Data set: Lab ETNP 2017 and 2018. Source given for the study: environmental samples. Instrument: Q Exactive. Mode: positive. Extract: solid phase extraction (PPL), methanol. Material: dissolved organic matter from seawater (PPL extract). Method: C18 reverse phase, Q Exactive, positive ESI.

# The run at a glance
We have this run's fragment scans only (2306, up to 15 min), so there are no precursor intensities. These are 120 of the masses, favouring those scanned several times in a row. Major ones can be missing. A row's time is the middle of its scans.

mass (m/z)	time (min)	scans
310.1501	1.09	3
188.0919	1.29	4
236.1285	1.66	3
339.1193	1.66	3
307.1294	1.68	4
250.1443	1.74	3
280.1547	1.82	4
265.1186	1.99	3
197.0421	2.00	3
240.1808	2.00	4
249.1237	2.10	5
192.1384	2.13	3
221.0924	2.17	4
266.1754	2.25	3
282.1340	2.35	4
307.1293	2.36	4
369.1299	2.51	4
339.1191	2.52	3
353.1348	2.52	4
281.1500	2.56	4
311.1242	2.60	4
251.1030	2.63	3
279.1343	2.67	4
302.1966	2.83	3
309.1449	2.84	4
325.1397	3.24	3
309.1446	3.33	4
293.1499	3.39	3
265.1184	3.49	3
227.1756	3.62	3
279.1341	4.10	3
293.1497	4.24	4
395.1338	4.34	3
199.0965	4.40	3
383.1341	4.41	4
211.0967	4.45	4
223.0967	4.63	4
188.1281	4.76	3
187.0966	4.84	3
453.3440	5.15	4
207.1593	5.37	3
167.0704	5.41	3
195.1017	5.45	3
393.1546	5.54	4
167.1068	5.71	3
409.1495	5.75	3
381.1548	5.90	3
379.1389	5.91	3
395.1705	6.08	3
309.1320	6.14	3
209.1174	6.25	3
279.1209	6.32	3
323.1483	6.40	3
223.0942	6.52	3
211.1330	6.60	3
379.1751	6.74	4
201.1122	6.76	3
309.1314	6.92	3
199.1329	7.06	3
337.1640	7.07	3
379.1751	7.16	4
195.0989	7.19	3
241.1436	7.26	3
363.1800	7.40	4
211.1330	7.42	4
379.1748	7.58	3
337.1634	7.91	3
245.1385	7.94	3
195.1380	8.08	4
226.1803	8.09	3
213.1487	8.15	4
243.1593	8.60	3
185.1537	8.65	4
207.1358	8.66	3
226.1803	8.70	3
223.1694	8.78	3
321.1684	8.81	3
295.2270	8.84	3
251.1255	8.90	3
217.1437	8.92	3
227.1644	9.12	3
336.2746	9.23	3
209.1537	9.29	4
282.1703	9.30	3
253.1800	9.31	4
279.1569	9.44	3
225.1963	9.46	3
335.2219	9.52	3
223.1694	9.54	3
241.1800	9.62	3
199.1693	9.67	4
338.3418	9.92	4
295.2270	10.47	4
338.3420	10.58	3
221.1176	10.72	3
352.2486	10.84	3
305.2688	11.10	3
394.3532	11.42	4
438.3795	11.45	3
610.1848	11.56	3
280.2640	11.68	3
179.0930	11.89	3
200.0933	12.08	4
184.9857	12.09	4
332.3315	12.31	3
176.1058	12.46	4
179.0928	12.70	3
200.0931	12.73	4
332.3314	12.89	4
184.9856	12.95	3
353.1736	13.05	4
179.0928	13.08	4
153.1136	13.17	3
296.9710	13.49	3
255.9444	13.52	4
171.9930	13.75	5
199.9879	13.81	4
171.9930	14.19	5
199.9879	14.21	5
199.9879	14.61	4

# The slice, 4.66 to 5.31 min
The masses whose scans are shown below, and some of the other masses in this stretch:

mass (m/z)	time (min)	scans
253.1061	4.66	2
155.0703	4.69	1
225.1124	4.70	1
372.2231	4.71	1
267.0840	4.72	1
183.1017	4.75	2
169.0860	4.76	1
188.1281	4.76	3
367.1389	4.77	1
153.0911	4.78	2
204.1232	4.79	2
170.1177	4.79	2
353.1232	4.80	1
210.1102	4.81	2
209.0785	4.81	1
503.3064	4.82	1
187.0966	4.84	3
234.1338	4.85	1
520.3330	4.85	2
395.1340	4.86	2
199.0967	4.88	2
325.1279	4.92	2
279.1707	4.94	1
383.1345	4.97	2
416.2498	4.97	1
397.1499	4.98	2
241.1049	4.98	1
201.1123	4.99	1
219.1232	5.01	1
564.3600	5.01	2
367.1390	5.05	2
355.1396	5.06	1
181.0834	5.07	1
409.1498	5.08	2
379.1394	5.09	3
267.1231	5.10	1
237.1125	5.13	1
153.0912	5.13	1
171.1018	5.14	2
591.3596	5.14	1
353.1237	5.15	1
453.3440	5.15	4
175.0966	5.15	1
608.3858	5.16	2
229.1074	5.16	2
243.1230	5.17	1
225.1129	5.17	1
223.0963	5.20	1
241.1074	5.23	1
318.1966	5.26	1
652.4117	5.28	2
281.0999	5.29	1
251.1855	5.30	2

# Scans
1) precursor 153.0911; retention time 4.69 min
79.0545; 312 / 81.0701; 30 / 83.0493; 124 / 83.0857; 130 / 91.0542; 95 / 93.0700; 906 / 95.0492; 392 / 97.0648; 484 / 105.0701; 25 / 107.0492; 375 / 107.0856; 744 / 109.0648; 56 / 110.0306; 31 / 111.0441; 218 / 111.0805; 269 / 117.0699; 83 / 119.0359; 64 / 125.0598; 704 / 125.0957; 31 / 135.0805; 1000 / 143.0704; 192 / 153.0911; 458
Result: The ion is C9H13O2+. May be an in-source fragment.
Peak formulas, by exact mass:
m/z 153.0911 C9H13O2+ (precursor)
m/z 135.0805 C9H11O+
m/z 125.0598 C7H9O2+
m/z 117.0699 C9H9+
m/z 111.0805 C7H11O+
m/z 111.0441 C6H7O2+
m/z 109.0648 C7H9O+
m/z 107.0856 C8H11+
m/z 107.0492 C7H7O+
m/z 97.0648 C6H9O+
m/z 95.0492 C6H7O+
m/z 93.0700 C7H9+
m/z 91.0542 C7H7+
m/z 83.0857 C6H11+
m/z 83.0493 C5H7O+
m/z 79.0545 C6H7+

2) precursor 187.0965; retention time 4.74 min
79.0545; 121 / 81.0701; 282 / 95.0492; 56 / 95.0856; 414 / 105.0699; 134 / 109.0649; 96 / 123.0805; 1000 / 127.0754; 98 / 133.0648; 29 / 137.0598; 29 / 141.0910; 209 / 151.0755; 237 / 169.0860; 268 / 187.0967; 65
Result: The ion is C9H15O4+.
Peak formulas, by exact mass:
m/z 187.0967 C9H15O4+ (precursor)
m/z 169.0860 C9H13O3+
m/z 151.0755 C9H11O2+
m/z 141.0910 C8H13O2+
m/z 127.0754 C7H11O2+
m/z 123.0805 C8H11O+
m/z 109.0649 C7H9O+
m/z 105.0699 C8H9+
m/z 95.0856 C7H11+
m/z 95.0492 C6H7O+
m/z 81.0701 C6H9+
m/z 79.0545 C6H7+

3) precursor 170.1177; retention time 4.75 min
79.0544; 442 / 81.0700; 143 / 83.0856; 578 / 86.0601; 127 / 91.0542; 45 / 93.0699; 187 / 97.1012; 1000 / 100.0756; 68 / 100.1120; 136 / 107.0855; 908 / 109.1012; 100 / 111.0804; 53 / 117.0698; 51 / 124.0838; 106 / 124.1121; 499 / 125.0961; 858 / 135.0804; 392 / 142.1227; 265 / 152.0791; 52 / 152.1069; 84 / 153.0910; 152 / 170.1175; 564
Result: The ion is C9H16NO2+.
Peak formulas, by exact mass:
m/z 170.1175 C9H16NO2+ (precursor)
m/z 153.0910 C9H13O2+
m/z 152.1069 C9H14NO+
m/z 142.1227 C8H16NO+
m/z 135.0804 C9H11O+
m/z 125.0961 C8H13O+
m/z 124.1121 C8H14N+
m/z 117.0698 C9H9+
m/z 111.0804 C7H11O+
m/z 109.1012 C8H13+
m/z 107.0855 C8H11+
m/z 100.1120 C6H14N+
m/z 100.0756 C5H10NO+
m/z 97.1012 C7H13+
m/z 93.0699 C7H9+
m/z 91.0542 C7H7+
m/z 86.0601 C4H8NO+
m/z 83.0856 C6H11+
m/z 81.0700 C6H9+
m/z 79.0544 C6H7+

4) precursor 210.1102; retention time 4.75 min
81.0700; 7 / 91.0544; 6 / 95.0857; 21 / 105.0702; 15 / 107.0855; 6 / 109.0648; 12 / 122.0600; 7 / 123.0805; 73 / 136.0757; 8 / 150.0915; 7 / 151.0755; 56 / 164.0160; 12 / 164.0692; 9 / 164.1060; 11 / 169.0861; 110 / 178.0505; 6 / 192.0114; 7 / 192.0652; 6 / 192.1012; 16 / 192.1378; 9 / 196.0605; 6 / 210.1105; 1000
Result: Ion C9H17NNaO3+, likely [M+Na]+ of C9H17NO3; structure open. Class: Fatty Acyls. Another ion of the same compound would help confirm this.
Peak formulas, by exact mass:
m/z 210.1105 C9H17NNaO3+ (precursor)
m/z 169.0861 C9H13O3+
m/z 164.0692 C7H11NNaO2+
m/z 151.0755 C9H11O2+
m/z 150.0915 C9H12NO+
m/z 136.0757 C8H10NO+
m/z 123.0805 C8H11O+
m/z 122.0600 C7H8NO+
m/z 109.0648 C7H9O+
m/z 107.0855 C8H11+
m/z 105.0702 C8H9+
m/z 95.0857 C7H11+
m/z 91.0544 C7H7+
m/z 81.0700 C6H9+

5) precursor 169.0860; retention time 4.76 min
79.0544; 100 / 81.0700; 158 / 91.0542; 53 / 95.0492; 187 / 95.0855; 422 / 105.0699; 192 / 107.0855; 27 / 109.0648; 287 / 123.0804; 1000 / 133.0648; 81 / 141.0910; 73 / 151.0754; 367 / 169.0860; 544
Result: The ion is C9H13O3+.
Peak formulas, by exact mass:
m/z 169.0860 C9H13O3+ (precursor)
m/z 151.0754 C9H11O2+
m/z 141.0910 C8H13O2+
m/z 133.0648 C9H9O+
m/z 123.0804 C8H11O+
m/z 109.0648 C7H9O+
m/z 105.0699 C8H9+
m/z 95.0855 C7H11+
m/z 95.0492 C6H7O+
m/z 91.0542 C7H7+
m/z 81.0700 C6H9+
m/z 79.0544 C6H7+

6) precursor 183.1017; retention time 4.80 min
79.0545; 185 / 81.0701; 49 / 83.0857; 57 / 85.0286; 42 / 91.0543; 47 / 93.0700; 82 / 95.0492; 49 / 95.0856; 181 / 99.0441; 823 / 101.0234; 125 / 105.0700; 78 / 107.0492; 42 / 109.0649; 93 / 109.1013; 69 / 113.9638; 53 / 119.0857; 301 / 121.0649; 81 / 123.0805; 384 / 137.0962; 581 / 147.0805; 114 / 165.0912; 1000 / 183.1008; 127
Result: The ion is C10H15O3+.
Peak formulas, by exact mass:
m/z 183.1008 C10H15O3+ (precursor)
m/z 165.0912 C10H13O2+
m/z 147.0805 C10H11O+
m/z 137.0962 C9H13O+
m/z 123.0805 C8H11O+
m/z 121.0649 C8H9O+
m/z 119.0857 C9H11+
m/z 109.1013 C8H13+
m/z 109.0649 C7H9O+
m/z 107.0492 C7H7O+
m/z 105.0700 C8H9+
m/z 101.0234 C4H5O3+
m/z 99.0441 C5H7O2+
m/z 95.0856 C7H11+
m/z 95.0492 C6H7O+
m/z 93.0700 C7H9+
m/z 91.0543 C7H7+
m/z 85.0286 C4H5O2+
m/z 83.0857 C6H11+
m/z 81.0701 C6H9+
m/z 79.0545 C6H7+

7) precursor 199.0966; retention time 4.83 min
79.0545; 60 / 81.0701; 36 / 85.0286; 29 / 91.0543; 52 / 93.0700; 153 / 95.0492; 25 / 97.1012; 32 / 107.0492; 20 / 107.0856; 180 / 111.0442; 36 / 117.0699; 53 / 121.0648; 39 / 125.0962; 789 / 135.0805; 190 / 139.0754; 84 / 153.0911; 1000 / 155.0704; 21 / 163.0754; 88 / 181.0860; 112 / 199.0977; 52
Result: The ion is C10H15O4+.
Peak formulas, by exact mass:
m/z 199.0977 C10H15O4+ (precursor)
m/z 181.0860 C10H13O3+
m/z 163.0754 C10H11O2+
m/z 153.0911 C9H13O2+
m/z 139.0754 C8H11O2+
m/z 135.0805 C9H11O+
m/z 125.0962 C8H13O+
m/z 117.0699 C9H9+
m/z 107.0856 C8H11+
m/z 93.0700 C7H9+
m/z 91.0543 C7H7+
m/z 79.0545 C6H7+

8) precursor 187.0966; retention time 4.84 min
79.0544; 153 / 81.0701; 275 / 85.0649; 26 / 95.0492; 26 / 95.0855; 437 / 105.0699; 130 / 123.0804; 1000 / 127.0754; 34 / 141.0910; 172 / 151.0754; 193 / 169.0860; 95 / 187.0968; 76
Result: The ion is C9H15O4+.
Peak formulas, by exact mass:
m/z 187.0968 C9H15O4+ (precursor)
m/z 169.0860 C9H13O3+
m/z 151.0754 C9H11O2+
m/z 141.0910 C8H13O2+
m/z 123.0804 C8H11O+
m/z 105.0699 C8H9+
m/z 95.0855 C7H11+
m/z 81.0701 C6H9+
m/z 79.0544 C6H7+

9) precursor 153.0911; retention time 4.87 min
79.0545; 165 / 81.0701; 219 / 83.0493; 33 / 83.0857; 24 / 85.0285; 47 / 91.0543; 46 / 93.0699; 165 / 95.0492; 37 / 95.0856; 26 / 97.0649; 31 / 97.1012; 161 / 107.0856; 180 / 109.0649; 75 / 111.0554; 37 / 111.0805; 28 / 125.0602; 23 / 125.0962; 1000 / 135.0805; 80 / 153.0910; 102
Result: The ion is C9H13O2+.
Peak formulas, by exact mass:
m/z 153.0910 C9H13O2+ (precursor)
m/z 135.0805 C9H11O+
m/z 125.0962 C8H13O+
m/z 109.0649 C7H9O+
m/z 107.0856 C8H11+
m/z 97.1012 C7H13+
m/z 93.0699 C7H9+
m/z 91.0543 C7H7+
m/z 85.0285 C4H5O2+
m/z 81.0701 C6H9+
m/z 79.0545 C6H7+

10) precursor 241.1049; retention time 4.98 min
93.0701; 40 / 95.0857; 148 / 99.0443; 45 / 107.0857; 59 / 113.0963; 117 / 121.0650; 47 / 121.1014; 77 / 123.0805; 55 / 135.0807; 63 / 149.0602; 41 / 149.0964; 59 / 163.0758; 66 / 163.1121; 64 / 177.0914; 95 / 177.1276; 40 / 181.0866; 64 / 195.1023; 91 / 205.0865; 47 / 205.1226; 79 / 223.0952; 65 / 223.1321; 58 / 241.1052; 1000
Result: Tentative composition C10H18NaO5+. Another ion of the same compound would help confirm this.
Peak formulas, by exact mass:
m/z 241.1052 C10H18NaO5+ (precursor)
m/z 223.0952 C10H16NaO4+
m/z 181.0866 C10H13O3+
m/z 163.0758 C10H11O2+
m/z 149.0964 C10H13O+
m/z 149.0602 C9H9O2+
m/z 135.0807 C9H11O+
m/z 123.0805 C8H11O+
m/z 121.1014 C9H13+
m/z 121.0650 C8H9O+
m/z 113.0963 C7H13O+
m/z 107.0857 C8H11+
m/z 99.0443 C5H7O2+
m/z 95.0857 C7H11+
m/z 93.0701 C7H9+

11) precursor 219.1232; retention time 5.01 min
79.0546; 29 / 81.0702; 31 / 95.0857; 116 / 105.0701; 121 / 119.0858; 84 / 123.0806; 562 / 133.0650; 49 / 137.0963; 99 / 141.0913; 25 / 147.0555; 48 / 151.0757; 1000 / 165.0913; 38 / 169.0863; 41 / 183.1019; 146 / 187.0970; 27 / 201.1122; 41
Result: Ion C10H19O5+, likely [M+H]+ of C10H18O5; structure open. Class: Hydroxy acids and derivatives.
Peak formulas, by exact mass:
m/z 201.1122 C10H17O4+
m/z 183.1019 C10H15O3+
m/z 169.0863 C9H13O3+
m/z 151.0757 C9H11O2+
m/z 137.0963 C9H13O+
m/z 133.0650 C9H9O+
m/z 123.0806 C8H11O+
m/z 119.0858 C9H11+
m/z 105.0701 C8H9+
m/z 95.0857 C7H11+

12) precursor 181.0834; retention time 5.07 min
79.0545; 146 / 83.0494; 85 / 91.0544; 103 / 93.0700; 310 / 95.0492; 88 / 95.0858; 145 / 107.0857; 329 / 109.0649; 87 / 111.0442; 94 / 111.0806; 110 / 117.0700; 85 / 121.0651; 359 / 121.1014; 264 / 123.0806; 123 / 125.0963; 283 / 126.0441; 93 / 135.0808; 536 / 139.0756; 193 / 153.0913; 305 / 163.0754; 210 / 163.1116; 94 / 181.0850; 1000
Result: Tentative composition C8H14NaO3+.
Peak formulas, by exact mass:
m/z 181.0850 C8H14NaO3+ (precursor)
m/z 139.0756 C8H11O2+
m/z 123.0806 C8H11O+
m/z 121.0651 C8H9O+
m/z 111.0806 C7H11O+
m/z 111.0442 C6H7O2+
m/z 109.0649 C7H9O+
m/z 107.0857 C8H11+
m/z 95.0858 C7H11+
m/z 95.0492 C6H7O+
m/z 93.0700 C7H9+
m/z 91.0544 C7H7+
m/z 83.0494 C5H7O+
m/z 79.0545 C6H7+

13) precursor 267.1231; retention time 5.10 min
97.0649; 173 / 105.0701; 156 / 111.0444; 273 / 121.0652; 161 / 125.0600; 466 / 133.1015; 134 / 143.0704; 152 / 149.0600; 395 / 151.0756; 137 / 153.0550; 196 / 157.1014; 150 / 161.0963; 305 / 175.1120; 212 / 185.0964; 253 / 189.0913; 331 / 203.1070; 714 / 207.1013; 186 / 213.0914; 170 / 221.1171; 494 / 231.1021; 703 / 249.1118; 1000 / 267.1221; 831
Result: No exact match. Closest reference: artemisinin, CC1CCC2C(C)C(=O)OC3OC4(C)CCC1C32OO4 ([M+H-H2O]+ 265.1434), shifted by +1.9793 (+O -CH2). That gives C14H19O5+. The scaffold is a hypothesis.
Peak formulas, by exact mass:
m/z 267.1221 C14H19O5+ (precursor)
m/z 249.1118 C14H17O4+
m/z 231.1021 C14H15O3+
m/z 221.1171 C13H17O3+
m/z 213.0914 C14H13O2+
m/z 207.1013 C12H15O3+
m/z 203.1070 C13H15O2+
m/z 189.0913 C12H13O2+
m/z 185.0964 C13H13O+
m/z 175.1120 C12H15O+
m/z 161.0963 C11H13O+
m/z 153.0550 C8H9O3+
m/z 151.0756 C9H11O2+
m/z 149.0600 C9H9O2+
m/z 133.1015 C10H13+
m/z 125.0600 C7H9O2+
m/z 121.0652 C8H9O+
m/z 111.0444 C6H7O2+
m/z 105.0701 C8H9+
m/z 97.0649 C6H9O+

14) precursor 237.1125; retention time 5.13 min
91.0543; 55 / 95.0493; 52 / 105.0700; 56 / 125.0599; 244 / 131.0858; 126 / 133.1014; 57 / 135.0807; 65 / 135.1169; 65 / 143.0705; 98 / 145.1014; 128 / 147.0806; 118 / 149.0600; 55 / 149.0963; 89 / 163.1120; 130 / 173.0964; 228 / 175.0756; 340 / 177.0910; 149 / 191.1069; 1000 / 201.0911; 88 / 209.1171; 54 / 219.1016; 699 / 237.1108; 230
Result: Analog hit: a known compound | CC(C(=O)O)=C1CCC2(C)CCC(=O)C(C)C2C1=O | [M+H]+ | delta -28.0313 | -C2H4. That gives C13H16O4 ([M+H]+). The link is tentative.
Peak formulas, by exact mass:
m/z 237.1108 C13H17O4+ (precursor)
m/z 219.1016 C13H15O3+
m/z 209.1171 C12H17O3+
m/z 201.0911 C13H13O2+
m/z 191.1069 C12H15O2+
m/z 177.0910 C11H13O2+
m/z 173.0964 C12H13O+
m/z 163.1120 C11H15O+
m/z 149.0963 C10H13O+
m/z 149.0600 C9H9O2+
m/z 147.0806 C10H11O+
m/z 145.1014 C11H13+
m/z 135.1169 C10H15+
m/z 135.0807 C9H11O+
m/z 133.1014 C10H13+
m/z 131.0858 C10H11+
m/z 105.0700 C8H9+
m/z 95.0493 C6H7O+
m/z 91.0543 C7H7+

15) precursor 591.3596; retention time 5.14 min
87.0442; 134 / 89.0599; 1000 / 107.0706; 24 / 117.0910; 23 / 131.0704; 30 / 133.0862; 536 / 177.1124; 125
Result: [M+H]+, C26H54O14, OCCOCCOCCOCCOCCOCCOCCOCCOCCOCCOCCOCCOCCO, HO-PEG13-OH [level 2].
Peak formulas, by exact mass:
m/z 177.1124 C8H17O4+ from *CCOCCOCCOCCO
m/z 133.0862 C6H13O3+ from *CCOCCOCCO
m/z 131.0704 C6H11O3+
m/z 117.0910 C6H13O2+
m/z 89.0599 C4H9O2+ from *CCOCCO
m/z 87.0442 C4H7O2+

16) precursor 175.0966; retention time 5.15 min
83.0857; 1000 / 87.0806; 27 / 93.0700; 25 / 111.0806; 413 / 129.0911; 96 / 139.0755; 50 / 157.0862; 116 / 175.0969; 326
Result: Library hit: Suberic acid; C8H14O4; [M+H]+; C(CCCCCC(=O)O)C(=O)O. Belongs to Fatty Acyls.
Peak formulas, by exact mass:
m/z 175.0969 C8H15O4+ (precursor)
m/z 157.0862 C8H13O3+
m/z 139.0755 C8H11O2+
m/z 129.0911 C7H13O2+
m/z 111.0806 C7H11O+
m/z 93.0700 C7H9+
m/z 87.0806 C5H11O+
m/z 83.0857 C6H11+

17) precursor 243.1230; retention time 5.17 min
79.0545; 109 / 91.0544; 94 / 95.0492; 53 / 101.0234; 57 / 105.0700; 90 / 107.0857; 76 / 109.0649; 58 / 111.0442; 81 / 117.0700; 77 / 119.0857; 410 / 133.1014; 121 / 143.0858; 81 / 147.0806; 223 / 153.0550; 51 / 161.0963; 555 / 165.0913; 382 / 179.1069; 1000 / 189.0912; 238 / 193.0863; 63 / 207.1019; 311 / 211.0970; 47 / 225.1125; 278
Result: Ion C12H19O5+, likely [M+H]+ of C12H18O5; structure open.
Peak formulas, by exact mass:
m/z 225.1125 C12H17O4+
m/z 211.0970 C11H15O4+
m/z 207.1019 C12H15O3+
m/z 193.0863 C11H13O3+
m/z 189.0912 C12H13O2+
m/z 179.1069 C11H15O2+
m/z 165.0913 C10H13O2+
m/z 161.0963 C11H13O+
m/z 153.0550 C8H9O3+
m/z 147.0806 C10H11O+
m/z 143.0858 C11H11+
m/z 133.1014 C10H13+
m/z 119.0857 C9H11+
m/z 117.0700 C9H9+
m/z 111.0442 C6H7O2+
m/z 109.0649 C7H9O+
m/z 107.0857 C8H11+
m/z 105.0700 C8H9+
m/z 101.0234 C4H5O3+
m/z 95.0492 C6H7O+
m/z 91.0544 C7H7+
m/z 79.0545 C6H7+

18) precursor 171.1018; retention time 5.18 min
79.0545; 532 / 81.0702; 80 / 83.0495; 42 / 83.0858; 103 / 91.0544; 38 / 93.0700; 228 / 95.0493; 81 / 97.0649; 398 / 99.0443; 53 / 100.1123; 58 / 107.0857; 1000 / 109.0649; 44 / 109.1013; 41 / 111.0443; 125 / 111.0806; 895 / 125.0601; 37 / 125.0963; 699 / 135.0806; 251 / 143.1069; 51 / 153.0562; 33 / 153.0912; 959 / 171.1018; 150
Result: Ion C9H15O3+, likely [M+H]+ of C9H14O3; structure open.
Peak formulas, by exact mass:
m/z 171.1018 C9H15O3+ (precursor)
m/z 153.0912 C9H13O2+
m/z 143.1069 C8H15O2+
m/z 135.0806 C9H11O+
m/z 125.0963 C8H13O+
m/z 111.0806 C7H11O+
m/z 111.0443 C6H7O2+
m/z 109.1013 C8H13+
m/z 109.0649 C7H9O+
m/z 107.0857 C8H11+
m/z 99.0443 C5H7O2+
m/z 97.0649 C6H9O+
m/z 95.0493 C6H7O+
m/z 93.0700 C7H9+
m/z 83.0858 C6H11+
m/z 83.0495 C5H7O+
m/z 81.0702 C6H9+
m/z 79.0545 C6H7+

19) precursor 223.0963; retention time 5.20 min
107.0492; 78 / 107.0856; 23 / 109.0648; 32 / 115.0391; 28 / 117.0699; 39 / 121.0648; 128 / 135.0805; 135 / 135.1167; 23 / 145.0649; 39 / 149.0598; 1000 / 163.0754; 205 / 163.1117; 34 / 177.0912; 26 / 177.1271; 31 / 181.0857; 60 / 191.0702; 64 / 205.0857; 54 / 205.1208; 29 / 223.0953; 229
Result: The ion is C12H15O4+.
Peak formulas, by exact mass:
m/z 223.0953 C12H15O4+ (precursor)
m/z 205.0857 C12H13O3+
m/z 191.0702 C11H11O3+
m/z 181.0857 C10H13O3+
m/z 163.0754 C10H11O2+
m/z 149.0598 C9H9O2+
m/z 135.0805 C9H11O+
m/z 121.0648 C8H9O+
m/z 107.0492 C7H7O+

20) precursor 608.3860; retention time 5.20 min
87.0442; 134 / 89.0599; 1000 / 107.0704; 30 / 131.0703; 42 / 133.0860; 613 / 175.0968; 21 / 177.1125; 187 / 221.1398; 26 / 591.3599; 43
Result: Comes out with scan 15, and the two masses fit one molecule, C26H54O14, as [M+H]+ there and [M+NH4]+ here. Formula C26H54O14, ion [M+NH4]+. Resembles HO-PEG13-OH (OCCOCCOCCOCCOCCOCCOCCOCCOCCOCCOCCOCCOCCO) but not peak for peak; possibly an isomer.
Peak formulas, by exact mass:
m/z 177.1125 C8H17O4+
m/z 133.0860 C6H13O3+
m/z 89.0599 C4H9O2+
m/z 87.0442 C4H7O2+

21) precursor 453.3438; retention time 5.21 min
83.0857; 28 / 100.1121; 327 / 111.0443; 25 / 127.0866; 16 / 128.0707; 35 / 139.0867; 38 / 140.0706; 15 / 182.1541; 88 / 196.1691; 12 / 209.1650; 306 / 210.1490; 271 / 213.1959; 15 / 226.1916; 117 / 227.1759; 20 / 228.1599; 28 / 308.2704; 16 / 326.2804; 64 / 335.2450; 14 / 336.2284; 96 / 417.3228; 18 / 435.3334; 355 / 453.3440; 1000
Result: The ion is C24H45N4O4+. Class: Lactams.
Peak formulas, by exact mass:
m/z 453.3440 C24H45N4O4+ (precursor)
m/z 435.3334 C24H43N4O3+
m/z 417.3228 C24H41N4O2+
m/z 336.2284 C18H30N3O3+
m/z 326.2804 C18H36N3O2+
m/z 308.2704 C18H34N3O+
m/z 228.1599 C12H22NO3+
m/z 227.1759 C12H23N2O2+
m/z 226.1916 C12H24N3O+
m/z 213.1959 C12H25N2O+
m/z 210.1490 C12H20NO2+
m/z 209.1650 C12H21N2O+
m/z 182.1541 C11H20NO+
m/z 140.0706 C7H10NO2+
m/z 139.0867 C7H11N2O+
m/z 128.0707 C6H10NO2+
m/z 127.0866 C6H11N2O+
m/z 111.0443 C6H7O2+
m/z 100.1121 C6H14N+
m/z 83.0857 C6H11+

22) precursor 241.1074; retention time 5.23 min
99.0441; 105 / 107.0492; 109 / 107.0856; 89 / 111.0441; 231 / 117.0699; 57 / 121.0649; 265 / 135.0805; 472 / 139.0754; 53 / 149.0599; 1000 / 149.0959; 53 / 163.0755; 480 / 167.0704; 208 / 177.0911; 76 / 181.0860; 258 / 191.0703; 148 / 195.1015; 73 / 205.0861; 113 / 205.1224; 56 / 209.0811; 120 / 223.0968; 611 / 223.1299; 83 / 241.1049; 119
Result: Ion C12H17O5+, likely [M+H]+ of C12H16O5; structure open.
Peak formulas, by exact mass:
m/z 241.1049 C12H17O5+ (precursor)
m/z 223.0968 C12H15O4+
m/z 209.0811 C11H13O4+
m/z 205.0861 C12H13O3+
m/z 195.1015 C11H15O3+
m/z 191.0703 C11H11O3+
m/z 181.0860 C10H13O3+
m/z 177.0911 C11H13O2+
m/z 167.0704 C9H11O3+
m/z 163.0755 C10H11O2+
m/z 149.0959 C10H13O+
m/z 149.0599 C9H9O2+
m/z 139.0754 C8H11O2+
m/z 135.0805 C9H11O+
m/z 121.0649 C8H9O+
m/z 117.0699 C9H9+
m/z 111.0441 C6H7O2+
m/z 107.0856 C8H11+
m/z 107.0492 C7H7O+
m/z 99.0441 C5H7O2+

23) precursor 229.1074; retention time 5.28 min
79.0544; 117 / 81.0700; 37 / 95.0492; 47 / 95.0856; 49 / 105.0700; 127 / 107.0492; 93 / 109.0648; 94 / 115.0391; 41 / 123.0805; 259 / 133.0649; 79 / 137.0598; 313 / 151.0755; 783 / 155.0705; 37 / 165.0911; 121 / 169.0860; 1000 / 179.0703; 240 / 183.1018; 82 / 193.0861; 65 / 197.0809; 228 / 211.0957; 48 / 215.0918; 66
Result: Ion C11H17O5+, likely [M+H]+ of C11H16O5; structure open.
Peak formulas, by exact mass:
m/z 215.0918 C10H15O5+
m/z 211.0957 C11H15O4+
m/z 197.0809 C10H13O4+
m/z 193.0861 C11H13O3+
m/z 183.1018 C10H15O3+
m/z 179.0703 C10H11O3+
m/z 169.0860 C9H13O3+
m/z 165.0911 C10H13O2+
m/z 151.0755 C9H11O2+
m/z 137.0598 C8H9O2+
m/z 133.0649 C9H9O+
m/z 123.0805 C8H11O+
m/z 115.0391 C5H7O3+
m/z 109.0648 C7H9O+
m/z 107.0492 C7H7O+
m/z 105.0700 C8H9+
m/z 95.0856 C7H11+
m/z 95.0492 C6H7O+
m/z 79.0544 C6H7+

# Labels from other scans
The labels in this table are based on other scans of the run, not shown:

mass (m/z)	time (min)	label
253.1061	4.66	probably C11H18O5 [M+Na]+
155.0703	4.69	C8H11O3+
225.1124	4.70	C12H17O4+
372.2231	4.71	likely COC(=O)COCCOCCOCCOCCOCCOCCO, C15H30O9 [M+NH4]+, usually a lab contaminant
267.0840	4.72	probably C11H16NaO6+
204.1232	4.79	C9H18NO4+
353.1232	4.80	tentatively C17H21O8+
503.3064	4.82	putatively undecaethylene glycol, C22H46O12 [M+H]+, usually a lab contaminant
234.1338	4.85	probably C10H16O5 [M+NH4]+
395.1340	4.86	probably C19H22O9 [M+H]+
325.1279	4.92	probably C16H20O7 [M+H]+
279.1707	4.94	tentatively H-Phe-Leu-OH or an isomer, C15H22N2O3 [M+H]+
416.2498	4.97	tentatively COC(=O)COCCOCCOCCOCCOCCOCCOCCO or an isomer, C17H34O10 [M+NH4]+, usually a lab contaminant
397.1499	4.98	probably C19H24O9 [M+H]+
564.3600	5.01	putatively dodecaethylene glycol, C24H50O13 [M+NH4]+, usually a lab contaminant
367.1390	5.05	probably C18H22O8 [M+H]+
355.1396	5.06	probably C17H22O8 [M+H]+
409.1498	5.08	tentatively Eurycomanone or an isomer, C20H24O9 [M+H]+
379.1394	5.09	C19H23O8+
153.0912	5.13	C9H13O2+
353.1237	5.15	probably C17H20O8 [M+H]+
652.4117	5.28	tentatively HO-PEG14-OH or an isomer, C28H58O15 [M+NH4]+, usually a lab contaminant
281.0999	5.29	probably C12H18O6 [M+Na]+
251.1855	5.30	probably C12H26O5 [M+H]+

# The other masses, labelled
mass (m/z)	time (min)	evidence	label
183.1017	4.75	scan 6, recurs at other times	C10H15O3+ (perhaps background, or a peak's tail)
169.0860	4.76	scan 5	C9H13O3+
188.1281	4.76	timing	probably [M+H]+ of the molecule that gives 210.1102 (C9H17NO3)
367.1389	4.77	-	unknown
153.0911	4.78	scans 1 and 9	C9H13O2+
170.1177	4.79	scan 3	C9H16NO2+
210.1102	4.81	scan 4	probably C9H17NO3 [M+Na]+
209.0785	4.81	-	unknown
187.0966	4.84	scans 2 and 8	C9H15O4+
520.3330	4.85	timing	probably [M+NH4]+ of the molecule that gives 503.3064 (putatively undecaethylene glycol), usually a lab contaminant
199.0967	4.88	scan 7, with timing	probably [M+H-H2O]+ of the molecule that gives 234.1338 (C10H16O5)
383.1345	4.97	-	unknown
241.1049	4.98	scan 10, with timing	probably [M+Na]+ of the molecule that gives 219.1232 (C10H18O5)
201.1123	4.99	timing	probably [M+H-H2O]+ of the molecule that gives 219.1232 (C10H18O5)
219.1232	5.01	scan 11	probably C10H18O5 [M+H]+
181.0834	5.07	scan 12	tentatively C8H14NaO3+
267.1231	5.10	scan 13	C14H19O5+
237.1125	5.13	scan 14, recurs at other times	probably C13H16O4 [M+H]+ (perhaps background, or a peak's tail)
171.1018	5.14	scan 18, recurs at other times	probably C9H14O3 [M+H]+ (perhaps background, or a peak's tail)
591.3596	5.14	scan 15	putatively HO-PEG13-OH, C26H54O14 [M+H]+, usually a lab contaminant
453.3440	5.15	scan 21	C24H45N4O4+
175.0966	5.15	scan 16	putatively Suberic acid, C8H14O4 [M+H]+
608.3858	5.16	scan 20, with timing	probably [M+NH4]+ of the molecule that gives 591.3596 (putatively HO-PEG13-OH), usually a lab contaminant
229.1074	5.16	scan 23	probably C11H16O5 [M+H]+
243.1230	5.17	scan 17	probably C12H18O5 [M+H]+
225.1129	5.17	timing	probably [M+H-H2O]+ of the molecule that gives 243.1230 (C12H18O5)
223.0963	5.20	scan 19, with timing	probably [M+H-H2O]+ of the molecule that gives 241.1074 (C12H16O5)
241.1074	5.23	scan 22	probably C12H16O5 [M+H]+
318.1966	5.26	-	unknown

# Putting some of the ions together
- At 4.81 min, 2 masses probably come from one molecule, C9H17NO3: 210.1102 [M+Na]+ and 188.1281 [M+H]+.
- At 4.82 min, 2 masses probably come from one molecule, putatively undecaethylene glycol (C22H46O12), usually a lab contaminant: 503.3064 [M+H]+ and 520.3330 [M+NH4]+.
- At 4.85 min, 2 masses probably come from one molecule, C10H16O5: 234.1338 [M+NH4]+ and 199.0967 [M+H-H2O]+.
- At 5.01 min, 3 masses probably come from one molecule, C10H18O5: 219.1232 [M+H]+, 241.1049 [M+Na]+ and 201.1123 [M+H-H2O]+.
- At 5.14 min, 2 masses probably come from one molecule, putatively HO-PEG13-OH (C26H54O14), usually a lab contaminant: 591.3596 [M+H]+ and 608.3858 [M+NH4]+.
- At 5.17 min, 2 masses probably come from one molecule, C12H18O5: 243.1230 [M+H]+ and 225.1129 [M+H-H2O]+.
- At 5.23 min, 2 masses probably come from one molecule, C12H16O5: 241.1074 [M+H]+ and 223.0963 [M+H-H2O]+.